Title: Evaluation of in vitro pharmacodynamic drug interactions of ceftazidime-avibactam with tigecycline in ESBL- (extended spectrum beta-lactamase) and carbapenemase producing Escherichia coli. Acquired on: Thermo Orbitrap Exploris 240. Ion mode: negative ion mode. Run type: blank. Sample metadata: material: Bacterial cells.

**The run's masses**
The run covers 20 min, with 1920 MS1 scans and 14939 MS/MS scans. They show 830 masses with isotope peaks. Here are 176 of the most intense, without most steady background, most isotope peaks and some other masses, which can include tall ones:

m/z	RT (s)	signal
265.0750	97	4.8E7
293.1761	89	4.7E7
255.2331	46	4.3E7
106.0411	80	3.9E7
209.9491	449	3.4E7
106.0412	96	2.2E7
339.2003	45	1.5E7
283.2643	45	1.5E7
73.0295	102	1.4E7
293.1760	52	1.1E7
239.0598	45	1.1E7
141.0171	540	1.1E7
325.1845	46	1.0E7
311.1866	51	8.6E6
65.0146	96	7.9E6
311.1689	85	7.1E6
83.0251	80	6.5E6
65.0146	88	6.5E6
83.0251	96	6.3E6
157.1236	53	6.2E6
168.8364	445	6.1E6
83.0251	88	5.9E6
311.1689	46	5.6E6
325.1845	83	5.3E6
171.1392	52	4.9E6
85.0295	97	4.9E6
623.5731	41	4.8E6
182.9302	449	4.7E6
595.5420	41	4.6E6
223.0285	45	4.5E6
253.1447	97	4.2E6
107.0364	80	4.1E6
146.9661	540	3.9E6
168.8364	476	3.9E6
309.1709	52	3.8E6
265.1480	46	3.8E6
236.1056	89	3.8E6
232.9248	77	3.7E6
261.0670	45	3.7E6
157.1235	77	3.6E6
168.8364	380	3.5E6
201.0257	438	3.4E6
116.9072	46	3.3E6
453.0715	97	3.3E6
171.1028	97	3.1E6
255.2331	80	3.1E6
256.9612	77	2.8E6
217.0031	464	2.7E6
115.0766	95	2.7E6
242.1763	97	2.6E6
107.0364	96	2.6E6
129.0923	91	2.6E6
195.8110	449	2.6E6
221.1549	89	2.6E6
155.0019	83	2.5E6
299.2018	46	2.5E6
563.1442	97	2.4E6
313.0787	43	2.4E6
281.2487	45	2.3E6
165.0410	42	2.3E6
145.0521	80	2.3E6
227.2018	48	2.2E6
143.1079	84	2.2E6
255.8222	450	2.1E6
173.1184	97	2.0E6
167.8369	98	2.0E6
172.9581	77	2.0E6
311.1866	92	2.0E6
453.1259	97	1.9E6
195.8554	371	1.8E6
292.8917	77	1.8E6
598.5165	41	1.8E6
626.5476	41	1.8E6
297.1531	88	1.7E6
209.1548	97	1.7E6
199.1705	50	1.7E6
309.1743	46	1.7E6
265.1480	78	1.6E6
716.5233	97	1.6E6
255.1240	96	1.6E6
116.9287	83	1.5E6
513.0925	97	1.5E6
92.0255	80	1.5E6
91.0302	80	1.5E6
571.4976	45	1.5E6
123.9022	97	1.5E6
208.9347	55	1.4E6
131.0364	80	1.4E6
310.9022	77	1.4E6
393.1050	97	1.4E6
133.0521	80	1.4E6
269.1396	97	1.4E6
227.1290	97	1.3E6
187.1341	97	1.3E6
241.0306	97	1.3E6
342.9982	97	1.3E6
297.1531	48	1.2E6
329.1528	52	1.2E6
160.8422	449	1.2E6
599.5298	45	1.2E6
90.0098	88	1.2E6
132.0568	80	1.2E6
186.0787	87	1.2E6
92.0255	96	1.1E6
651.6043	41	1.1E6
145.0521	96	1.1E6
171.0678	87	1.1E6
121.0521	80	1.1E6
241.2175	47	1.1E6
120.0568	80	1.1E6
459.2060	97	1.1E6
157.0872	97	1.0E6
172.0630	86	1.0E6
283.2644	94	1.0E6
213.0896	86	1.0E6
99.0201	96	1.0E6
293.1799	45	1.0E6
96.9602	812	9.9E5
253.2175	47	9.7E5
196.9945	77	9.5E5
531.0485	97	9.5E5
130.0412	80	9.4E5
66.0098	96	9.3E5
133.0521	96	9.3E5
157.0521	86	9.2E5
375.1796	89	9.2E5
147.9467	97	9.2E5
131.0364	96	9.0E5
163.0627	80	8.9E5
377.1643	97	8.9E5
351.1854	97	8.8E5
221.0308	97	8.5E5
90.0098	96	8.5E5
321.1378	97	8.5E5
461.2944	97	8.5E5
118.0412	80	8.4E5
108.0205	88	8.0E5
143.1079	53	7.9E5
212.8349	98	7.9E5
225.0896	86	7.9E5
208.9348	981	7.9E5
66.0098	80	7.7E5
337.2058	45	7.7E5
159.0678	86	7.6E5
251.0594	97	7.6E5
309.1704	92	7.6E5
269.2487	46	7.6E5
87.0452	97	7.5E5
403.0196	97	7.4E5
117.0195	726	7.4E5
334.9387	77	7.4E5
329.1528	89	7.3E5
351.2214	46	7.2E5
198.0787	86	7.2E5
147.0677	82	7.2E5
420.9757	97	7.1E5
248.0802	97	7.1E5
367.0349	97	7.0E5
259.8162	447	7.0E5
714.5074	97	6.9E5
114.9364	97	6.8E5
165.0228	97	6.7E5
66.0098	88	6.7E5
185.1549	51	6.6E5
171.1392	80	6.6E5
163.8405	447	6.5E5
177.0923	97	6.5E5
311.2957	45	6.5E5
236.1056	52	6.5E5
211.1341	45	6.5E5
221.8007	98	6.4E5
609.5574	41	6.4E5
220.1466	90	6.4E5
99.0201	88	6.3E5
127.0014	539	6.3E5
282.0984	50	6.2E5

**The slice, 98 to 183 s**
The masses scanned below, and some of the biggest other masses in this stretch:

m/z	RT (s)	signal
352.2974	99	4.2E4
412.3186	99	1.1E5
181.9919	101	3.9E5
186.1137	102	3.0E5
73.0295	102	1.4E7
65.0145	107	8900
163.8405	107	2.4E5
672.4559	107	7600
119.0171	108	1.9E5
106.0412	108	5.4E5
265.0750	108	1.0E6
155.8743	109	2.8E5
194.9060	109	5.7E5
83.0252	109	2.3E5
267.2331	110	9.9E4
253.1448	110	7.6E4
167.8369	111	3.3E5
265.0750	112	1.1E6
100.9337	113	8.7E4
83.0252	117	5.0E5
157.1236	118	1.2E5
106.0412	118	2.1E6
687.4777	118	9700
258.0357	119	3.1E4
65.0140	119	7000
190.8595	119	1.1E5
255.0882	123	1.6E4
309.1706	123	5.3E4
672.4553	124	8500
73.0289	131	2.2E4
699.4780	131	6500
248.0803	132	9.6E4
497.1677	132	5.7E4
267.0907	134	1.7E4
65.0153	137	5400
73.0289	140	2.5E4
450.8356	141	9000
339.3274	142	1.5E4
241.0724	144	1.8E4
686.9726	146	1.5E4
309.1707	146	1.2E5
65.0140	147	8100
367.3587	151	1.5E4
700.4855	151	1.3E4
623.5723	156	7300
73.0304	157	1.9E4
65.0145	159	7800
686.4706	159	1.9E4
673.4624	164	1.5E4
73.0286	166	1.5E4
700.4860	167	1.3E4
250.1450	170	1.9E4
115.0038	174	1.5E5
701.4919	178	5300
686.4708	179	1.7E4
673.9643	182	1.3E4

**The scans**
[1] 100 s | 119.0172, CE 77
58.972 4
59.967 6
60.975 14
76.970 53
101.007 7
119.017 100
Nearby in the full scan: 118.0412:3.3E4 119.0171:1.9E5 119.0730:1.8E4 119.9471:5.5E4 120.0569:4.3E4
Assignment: Best ion formula, uncertain: C4H7O2S-. Estimated probability 0.51.
Peak assignments:
- 60.975 = CHOS- (loss of C3H6O)
- 76.970 = CHO2S- (loss of C3H6)
- 101.007 = C4H5OS- (loss of H2O)
- 119.017 = precursor

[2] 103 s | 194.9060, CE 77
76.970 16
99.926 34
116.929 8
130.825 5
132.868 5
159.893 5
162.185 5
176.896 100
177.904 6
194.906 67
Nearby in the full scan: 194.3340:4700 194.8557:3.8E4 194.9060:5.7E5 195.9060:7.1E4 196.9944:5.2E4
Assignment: Reads as inorganic or metal-containing ion. Estimated probability 0.80.

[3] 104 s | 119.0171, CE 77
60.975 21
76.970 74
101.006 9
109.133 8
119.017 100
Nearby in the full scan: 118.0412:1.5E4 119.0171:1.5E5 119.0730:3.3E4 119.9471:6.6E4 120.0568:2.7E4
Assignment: Best ion formula, uncertain: C4H7O2S-. Estimated probability 0.51. Class: Sulfonyls.
Peak assignments:
- 60.975 = CHOS- (loss of C3H6O)
- 76.970 = CHO2S- (loss of C3H6)
- 101.006 = C4H5OS- (loss of H2O)
- 119.017 = precursor

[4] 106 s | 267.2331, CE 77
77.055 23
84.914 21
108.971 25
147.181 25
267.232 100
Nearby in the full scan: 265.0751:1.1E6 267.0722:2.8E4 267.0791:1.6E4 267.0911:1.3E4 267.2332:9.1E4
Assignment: Best ion formula, uncertain: C17H31O2-. This scan alone may not settle the call.

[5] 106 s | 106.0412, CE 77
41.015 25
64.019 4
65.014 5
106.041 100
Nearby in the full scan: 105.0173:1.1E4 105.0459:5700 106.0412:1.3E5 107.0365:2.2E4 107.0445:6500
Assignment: Likely formula C5H5N3 ([M-H]-, ion C5H4N3-). Estimated probability 0.90.
Peak assignments:
- 64.019 = C4H2N- (loss of CH2N2)
- 65.014 = C3HN2- (loss of C2H3N)
- 106.041 = precursor
Possible structures for C5H5N3 [M-H]- (probability):
- 5-ethynyl-1H-imidazol-2-amine, C#Cc1cnc(N)[nH]1: 0.11
- CC(CC#N)=NC#N (in silico): 0.04
- something else: 0.85

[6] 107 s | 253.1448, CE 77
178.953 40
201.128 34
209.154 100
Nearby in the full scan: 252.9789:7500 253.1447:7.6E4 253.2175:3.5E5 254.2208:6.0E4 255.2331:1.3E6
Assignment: Likely formula C14H22O4 ([M-H]-, ion C14H21O4-). This scan alone may not settle the call. Estimated probability 0.73. The spectrum may be mixed.
Peak assignments:
- 209.154 = C13H21O2- (loss of CO2)
Possible structures for C14H22O4 [M-H]- (probability):
- C=C1C(=O)OC(CCCCCCCC)C1C(=O)O: 0.32
- something else: 0.68

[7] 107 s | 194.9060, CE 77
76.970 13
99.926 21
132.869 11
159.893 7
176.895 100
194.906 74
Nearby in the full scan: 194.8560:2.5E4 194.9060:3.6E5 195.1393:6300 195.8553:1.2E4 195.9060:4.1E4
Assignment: Reads as inorganic or metal-containing ion. Estimated probability 0.80.

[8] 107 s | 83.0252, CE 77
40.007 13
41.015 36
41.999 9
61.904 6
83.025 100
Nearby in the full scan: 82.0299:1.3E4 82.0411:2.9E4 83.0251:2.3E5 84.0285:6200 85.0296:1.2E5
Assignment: Likely formula C3H4N2O ([M-H]-, ion C3H3N2O-). Estimated probability 0.95.
Peak assignments:
- 41.999 = CNO- (loss of C2H3N)
- 83.025 = precursor
Possible structures for C3H4N2O [M-H]- (probability):
- N-cyanoacetamide, CC(=O)NC#N: 0.24
- something else: 0.76

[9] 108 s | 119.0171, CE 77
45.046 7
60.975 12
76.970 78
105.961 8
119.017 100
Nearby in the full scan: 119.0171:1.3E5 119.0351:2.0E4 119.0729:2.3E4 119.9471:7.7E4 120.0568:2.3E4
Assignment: Best ion formula, uncertain: C4H7O2S-. Estimated probability 0.83.
Peak assignments:
- 60.975 = CHOS- (loss of C3H6O)
- 76.970 = CHO2S- (loss of C3H6)
- 119.017 = precursor

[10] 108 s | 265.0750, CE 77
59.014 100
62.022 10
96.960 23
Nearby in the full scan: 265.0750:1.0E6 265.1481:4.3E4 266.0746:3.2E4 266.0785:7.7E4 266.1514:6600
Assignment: Likely formula C10H18O6S ([M-H]-, ion C10H17O6S-). Estimated probability 0.85.
Peak assignments:
- 59.014 = C2H3O2-
- 96.960 = HO4S-

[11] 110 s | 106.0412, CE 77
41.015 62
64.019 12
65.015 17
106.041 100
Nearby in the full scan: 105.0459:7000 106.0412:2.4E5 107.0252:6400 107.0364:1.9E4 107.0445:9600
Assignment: Ion formula C5H4N3-; adduct and structure open. Estimated probability 1.00.
Peak assignments:
- 64.019 = C4H2N- (loss of CH2N2)
- 65.015 = C3HN2- (loss of C2H3N)
- 106.041 = precursor

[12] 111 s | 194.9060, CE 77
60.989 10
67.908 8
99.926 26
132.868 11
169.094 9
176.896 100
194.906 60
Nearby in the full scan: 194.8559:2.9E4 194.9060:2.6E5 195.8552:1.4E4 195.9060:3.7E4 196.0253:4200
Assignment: Reads as inorganic or metal-containing ion. This scan alone may not settle the call. Estimated probability 0.78.

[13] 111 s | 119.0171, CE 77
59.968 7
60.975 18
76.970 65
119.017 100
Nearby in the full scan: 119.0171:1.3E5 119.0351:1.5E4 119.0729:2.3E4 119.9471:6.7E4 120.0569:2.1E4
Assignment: Best ion formula, uncertain: C4H7O2S-. Estimated probability 0.51. Class: Sulfonyls.
Peak assignments:
- 60.975 = CHOS- (loss of C3H6O)
- 76.970 = CHO2S- (loss of C3H6)
- 119.017 = precursor

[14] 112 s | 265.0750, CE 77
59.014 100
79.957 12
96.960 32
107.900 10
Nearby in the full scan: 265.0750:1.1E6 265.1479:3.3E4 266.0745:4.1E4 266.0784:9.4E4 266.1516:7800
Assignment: Likely formula C10H18O6S ([M-H]-, ion C10H17O6S-). This scan alone may not settle the call. Estimated probability 0.79.
Peak assignments:
- 59.014 = C2H3O2-
- 96.960 = HO4S-

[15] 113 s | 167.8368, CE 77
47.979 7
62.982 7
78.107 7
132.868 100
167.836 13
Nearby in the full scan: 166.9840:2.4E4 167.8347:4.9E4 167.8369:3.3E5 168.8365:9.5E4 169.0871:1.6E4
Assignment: Reads as inorganic or metal-containing ion. Estimated probability 0.65.

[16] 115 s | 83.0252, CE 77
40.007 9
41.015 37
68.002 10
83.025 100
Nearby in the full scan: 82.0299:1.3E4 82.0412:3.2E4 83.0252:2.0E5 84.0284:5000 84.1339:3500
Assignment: Likely formula C3H4N2O ([M-H]-, ion C3H3N2O-). Estimated probability 0.99.
Peak assignments:
- 68.002 = C2N2O-•
- 83.025 = precursor
Possible structures for C3H4N2O [M-H]- (probability):
- N-cyanoacetamide, CC(=O)NC#N: 0.43
- something else: 0.57

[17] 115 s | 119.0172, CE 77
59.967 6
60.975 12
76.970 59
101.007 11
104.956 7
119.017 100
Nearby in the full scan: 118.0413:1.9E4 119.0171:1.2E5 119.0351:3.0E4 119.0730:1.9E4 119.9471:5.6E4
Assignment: Best ion formula, uncertain: C4H7O2S-. Estimated probability 0.51. Class: Sulfonyls.
Peak assignments:
- 60.975 = CHOS- (loss of C3H6O)
- 76.970 = CHO2S- (loss of C3H6)
- 101.007 = C4H5OS- (loss of H2O)
- 119.017 = precursor

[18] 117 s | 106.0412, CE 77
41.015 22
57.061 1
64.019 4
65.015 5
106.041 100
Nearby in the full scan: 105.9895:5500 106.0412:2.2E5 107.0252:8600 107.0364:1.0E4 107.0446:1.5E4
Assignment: Likely formula C5H5N3 ([M-H]-, ion C5H4N3-). Estimated probability 0.90.
Peak assignments:
- 64.019 = C4H2N- (loss of CH2N2)
- 65.015 = C3HN2- (loss of C2H3N)
- 106.041 = precursor
Possible structures for C5H5N3 [M-H]- (probability):
- 5-ethynyl-1H-imidazol-2-amine, C#Cc1cnc(N)[nH]1: 0.11
- CC(CC#N)=NC#N (in silico): 0.04
- something else: 0.85

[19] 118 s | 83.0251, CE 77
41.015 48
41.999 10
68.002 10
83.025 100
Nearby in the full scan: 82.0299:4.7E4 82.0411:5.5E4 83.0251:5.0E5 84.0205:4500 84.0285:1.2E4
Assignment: Likely formula C3H4N2O ([M-H]-, ion C3H3N2O-). Estimated probability 0.99.
Peak assignments:
- 41.999 = CNO- (loss of C2H3N)
- 68.002 = C2N2O-•
- 83.025 = precursor
Possible structures for C3H4N2O [M-H]- (probability):
- N-cyanoacetamide, CC(=O)NC#N: 0.30
- something else: 0.70

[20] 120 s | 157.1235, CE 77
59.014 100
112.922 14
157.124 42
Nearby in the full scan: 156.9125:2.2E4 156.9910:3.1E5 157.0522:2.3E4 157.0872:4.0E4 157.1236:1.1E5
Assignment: Likely formula C9H18O2 ([M-H]-, ion C9H17O2-). Estimated probability 0.98.
Peak assignments:
- 59.014 = C2H3O2- (loss of C7H14)
- 157.124 = precursor
Possible structures for C9H18O2 [M-H]- (probability):
- 3-ethyl-3,4-dimethylpentanoic acid, CCC(C)(CC(=O)O)C(C)C: 0.04
- 3,5,5-trimethyl-hexanoic acid, CC(CC(=O)O)CC(C)(C)C: 0.04
- Heptyl acetate, CCCCCCCOC(C)=O: 0.04
- something else: 0.88

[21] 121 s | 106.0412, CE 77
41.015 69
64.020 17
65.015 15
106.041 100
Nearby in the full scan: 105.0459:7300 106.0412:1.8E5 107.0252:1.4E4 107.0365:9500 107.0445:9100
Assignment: Ion formula C5H4N3-; adduct and structure open. Estimated probability 1.00.
Peak assignments:
- 64.020 = C4H2N- (loss of CH2N2)
- 65.015 = C3HN2- (loss of C2H3N)
- 106.041 = precursor

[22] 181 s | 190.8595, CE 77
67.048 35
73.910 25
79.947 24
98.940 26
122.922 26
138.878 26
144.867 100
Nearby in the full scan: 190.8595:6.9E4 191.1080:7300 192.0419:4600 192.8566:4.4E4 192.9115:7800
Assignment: Reads as inorganic or metal-containing ion. Estimated probability 0.65.

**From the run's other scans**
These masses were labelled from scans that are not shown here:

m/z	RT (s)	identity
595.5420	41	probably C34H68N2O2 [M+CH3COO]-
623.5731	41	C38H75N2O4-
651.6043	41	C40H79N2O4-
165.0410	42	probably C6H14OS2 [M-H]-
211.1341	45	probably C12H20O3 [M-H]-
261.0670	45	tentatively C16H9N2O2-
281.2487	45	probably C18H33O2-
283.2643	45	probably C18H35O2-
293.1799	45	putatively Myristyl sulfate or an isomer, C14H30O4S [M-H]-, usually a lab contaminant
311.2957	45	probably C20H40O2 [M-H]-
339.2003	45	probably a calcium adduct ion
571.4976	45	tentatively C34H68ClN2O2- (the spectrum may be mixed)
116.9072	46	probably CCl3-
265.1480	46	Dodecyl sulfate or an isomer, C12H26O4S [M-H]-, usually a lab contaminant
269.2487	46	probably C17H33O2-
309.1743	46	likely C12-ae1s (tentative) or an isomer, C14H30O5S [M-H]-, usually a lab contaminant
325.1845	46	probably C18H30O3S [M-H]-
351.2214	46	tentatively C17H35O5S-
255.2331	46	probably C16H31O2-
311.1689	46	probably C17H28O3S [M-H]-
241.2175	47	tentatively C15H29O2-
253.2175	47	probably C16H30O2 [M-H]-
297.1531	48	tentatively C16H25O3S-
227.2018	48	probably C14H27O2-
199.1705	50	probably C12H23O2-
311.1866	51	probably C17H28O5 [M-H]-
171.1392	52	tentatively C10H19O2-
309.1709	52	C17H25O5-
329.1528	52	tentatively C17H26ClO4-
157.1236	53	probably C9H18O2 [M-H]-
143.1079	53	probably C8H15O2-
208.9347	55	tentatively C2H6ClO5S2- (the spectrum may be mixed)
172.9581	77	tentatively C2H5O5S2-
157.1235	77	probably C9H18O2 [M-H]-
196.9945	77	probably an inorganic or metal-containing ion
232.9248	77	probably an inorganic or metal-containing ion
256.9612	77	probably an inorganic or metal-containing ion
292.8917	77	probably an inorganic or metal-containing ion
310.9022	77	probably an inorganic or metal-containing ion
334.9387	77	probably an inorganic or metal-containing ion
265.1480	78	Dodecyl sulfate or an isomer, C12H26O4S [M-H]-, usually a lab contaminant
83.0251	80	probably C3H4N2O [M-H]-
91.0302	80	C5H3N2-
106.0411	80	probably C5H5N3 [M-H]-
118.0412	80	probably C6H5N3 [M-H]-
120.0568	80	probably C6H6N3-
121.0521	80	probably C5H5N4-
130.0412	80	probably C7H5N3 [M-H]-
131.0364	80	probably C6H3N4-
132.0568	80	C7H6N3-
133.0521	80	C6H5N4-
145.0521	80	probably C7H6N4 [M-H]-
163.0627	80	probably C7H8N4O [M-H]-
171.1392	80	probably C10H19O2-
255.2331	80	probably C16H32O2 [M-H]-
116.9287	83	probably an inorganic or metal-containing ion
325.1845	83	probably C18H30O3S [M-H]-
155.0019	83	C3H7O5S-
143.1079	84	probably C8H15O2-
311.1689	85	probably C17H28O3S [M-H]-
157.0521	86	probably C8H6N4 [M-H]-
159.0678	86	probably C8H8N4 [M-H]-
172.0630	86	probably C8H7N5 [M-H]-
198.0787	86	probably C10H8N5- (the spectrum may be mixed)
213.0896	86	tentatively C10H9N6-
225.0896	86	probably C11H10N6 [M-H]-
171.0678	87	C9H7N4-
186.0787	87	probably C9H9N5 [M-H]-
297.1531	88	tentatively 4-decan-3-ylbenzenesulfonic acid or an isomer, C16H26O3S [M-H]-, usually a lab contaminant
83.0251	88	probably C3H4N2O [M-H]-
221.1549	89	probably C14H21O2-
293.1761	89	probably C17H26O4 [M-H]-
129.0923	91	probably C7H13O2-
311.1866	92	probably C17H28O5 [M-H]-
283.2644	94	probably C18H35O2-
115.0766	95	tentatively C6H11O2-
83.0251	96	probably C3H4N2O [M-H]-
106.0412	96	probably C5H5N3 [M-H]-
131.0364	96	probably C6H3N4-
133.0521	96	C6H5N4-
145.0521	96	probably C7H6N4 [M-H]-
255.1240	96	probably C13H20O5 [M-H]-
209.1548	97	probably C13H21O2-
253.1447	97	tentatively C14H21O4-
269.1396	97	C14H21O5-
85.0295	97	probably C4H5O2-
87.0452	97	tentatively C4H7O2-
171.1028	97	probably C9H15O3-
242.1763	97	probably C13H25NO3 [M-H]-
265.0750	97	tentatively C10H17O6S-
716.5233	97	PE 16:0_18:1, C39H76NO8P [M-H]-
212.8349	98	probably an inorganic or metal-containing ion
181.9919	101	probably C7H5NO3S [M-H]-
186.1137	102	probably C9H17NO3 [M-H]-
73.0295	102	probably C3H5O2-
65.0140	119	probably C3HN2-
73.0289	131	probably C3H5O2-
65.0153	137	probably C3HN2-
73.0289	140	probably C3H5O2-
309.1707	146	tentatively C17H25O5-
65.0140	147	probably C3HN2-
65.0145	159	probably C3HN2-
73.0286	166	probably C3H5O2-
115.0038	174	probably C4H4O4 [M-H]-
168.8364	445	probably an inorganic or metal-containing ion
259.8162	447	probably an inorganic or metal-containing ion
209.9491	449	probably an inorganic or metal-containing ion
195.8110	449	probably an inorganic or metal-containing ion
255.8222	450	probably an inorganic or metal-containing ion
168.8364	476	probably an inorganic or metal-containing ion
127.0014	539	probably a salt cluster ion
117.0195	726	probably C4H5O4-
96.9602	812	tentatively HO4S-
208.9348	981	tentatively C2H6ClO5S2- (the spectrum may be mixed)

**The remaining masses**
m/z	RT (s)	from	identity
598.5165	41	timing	probably [M+NO3]- of the molecule that gives 595.5420 (C34H68N2O2)
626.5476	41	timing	probably [M+NO3]- of the molecule that gives 623.5731 (C36H72N2O2)
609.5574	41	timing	probably [M+HCOO]- of the molecule that gives 623.5731 (C36H72N2O2)
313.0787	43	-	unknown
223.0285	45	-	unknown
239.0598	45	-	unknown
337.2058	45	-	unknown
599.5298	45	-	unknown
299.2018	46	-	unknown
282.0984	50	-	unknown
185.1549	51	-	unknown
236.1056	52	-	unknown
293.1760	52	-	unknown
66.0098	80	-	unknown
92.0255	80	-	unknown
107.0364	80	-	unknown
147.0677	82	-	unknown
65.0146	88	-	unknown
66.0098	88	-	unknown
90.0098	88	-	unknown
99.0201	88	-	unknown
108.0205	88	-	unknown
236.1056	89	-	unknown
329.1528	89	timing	probably [M+Cl]- of the molecule that gives 293.1761 (C17H26O4)
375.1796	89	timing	probably [M-H+CH3COONa]- of the molecule that gives 293.1761 (C17H26O4)
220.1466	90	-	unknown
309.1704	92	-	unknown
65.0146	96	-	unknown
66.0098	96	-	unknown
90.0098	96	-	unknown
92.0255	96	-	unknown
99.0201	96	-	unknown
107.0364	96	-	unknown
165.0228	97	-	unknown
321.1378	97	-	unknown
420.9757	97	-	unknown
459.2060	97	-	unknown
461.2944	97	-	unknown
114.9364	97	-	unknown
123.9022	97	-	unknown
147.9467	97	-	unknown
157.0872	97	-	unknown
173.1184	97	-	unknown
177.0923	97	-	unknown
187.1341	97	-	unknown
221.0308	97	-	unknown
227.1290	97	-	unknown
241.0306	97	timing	probably [M+Cl]- of the molecule that gives 265.0750 (tentatively C8H14O4S)
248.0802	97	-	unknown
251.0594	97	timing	probably [M+HCOO]- of the molecule that gives 265.0750 (tentatively C8H14O4S)
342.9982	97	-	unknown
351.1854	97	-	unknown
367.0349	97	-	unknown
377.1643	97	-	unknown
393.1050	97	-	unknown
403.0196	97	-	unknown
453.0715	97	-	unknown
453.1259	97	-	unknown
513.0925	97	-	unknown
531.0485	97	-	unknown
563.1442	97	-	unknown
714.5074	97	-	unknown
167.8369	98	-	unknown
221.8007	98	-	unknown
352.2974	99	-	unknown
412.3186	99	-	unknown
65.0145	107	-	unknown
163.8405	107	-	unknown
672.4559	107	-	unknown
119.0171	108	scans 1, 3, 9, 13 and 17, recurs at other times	tentatively C4H7O2S- (perhaps background, or a peak's tail)
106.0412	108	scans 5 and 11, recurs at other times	probably C5H5N3 [M-H]- (perhaps background, or a peak's tail)
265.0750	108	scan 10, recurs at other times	probably C10H18O6S [M-H]- (perhaps background, or a peak's tail)
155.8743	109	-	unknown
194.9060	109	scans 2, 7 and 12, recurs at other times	probably an inorganic or metal-containing ion (perhaps background, or a peak's tail)
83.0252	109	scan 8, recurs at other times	probably C3H4N2O [M-H]- (perhaps background, or a peak's tail)
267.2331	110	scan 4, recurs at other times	tentatively C17H31O2- (perhaps background, or a peak's tail)
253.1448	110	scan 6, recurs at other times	probably C14H22O4 [M-H]- (the spectrum may be mixed) (perhaps background, or a peak's tail)
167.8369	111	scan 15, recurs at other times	probably an inorganic or metal-containing ion (perhaps background, or a peak's tail)
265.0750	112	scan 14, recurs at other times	probably C10H18O6S [M-H]- (perhaps background, or a peak's tail)
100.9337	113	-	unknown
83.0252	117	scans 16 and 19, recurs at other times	probably C3H4N2O [M-H]- (perhaps background, or a peak's tail)
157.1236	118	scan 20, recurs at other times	probably C9H18O2 [M-H]- (perhaps background, or a peak's tail)
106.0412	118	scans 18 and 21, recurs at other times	probably C5H5N3 [M-H]- (perhaps background, or a peak's tail)
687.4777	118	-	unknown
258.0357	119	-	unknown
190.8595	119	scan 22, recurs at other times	probably an inorganic or metal-containing ion (perhaps background, or a peak's tail)
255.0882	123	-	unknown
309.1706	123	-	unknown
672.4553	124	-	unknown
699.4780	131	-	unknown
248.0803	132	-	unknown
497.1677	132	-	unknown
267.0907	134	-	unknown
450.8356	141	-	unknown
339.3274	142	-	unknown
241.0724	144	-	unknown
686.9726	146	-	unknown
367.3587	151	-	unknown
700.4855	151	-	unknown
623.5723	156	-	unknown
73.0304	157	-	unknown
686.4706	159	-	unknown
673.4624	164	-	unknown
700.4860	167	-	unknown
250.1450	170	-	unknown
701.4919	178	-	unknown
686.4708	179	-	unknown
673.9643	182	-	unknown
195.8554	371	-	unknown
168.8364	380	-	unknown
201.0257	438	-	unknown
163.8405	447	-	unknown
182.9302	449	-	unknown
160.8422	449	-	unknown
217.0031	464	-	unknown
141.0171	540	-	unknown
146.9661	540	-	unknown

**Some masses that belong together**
- At 41 s, 2 masses probably come from one molecule, C34H68N2O2: 595.5420 [M+CH3COO]- and 598.5165 [M+NO3]-.
- At 41 s, 3 masses probably come from one molecule, C36H72N2O2: 623.5731 [M+CH3COO]-, 609.5574 [M+HCOO]- and 626.5476 [M+NO3]-.
- At 89 s, 3 masses probably come from one molecule, C17H26O4: 293.1761 [M-H]-, 329.1528 [M+Cl]- and 375.1796 [M-H+CH3COONa]-.
- At 97 s, 3 masses probably come from one molecule, C8H14O4S: 265.0750 [M+CH3COO]-, 251.0594 [M+HCOO]- and 241.0306 [M+Cl]-.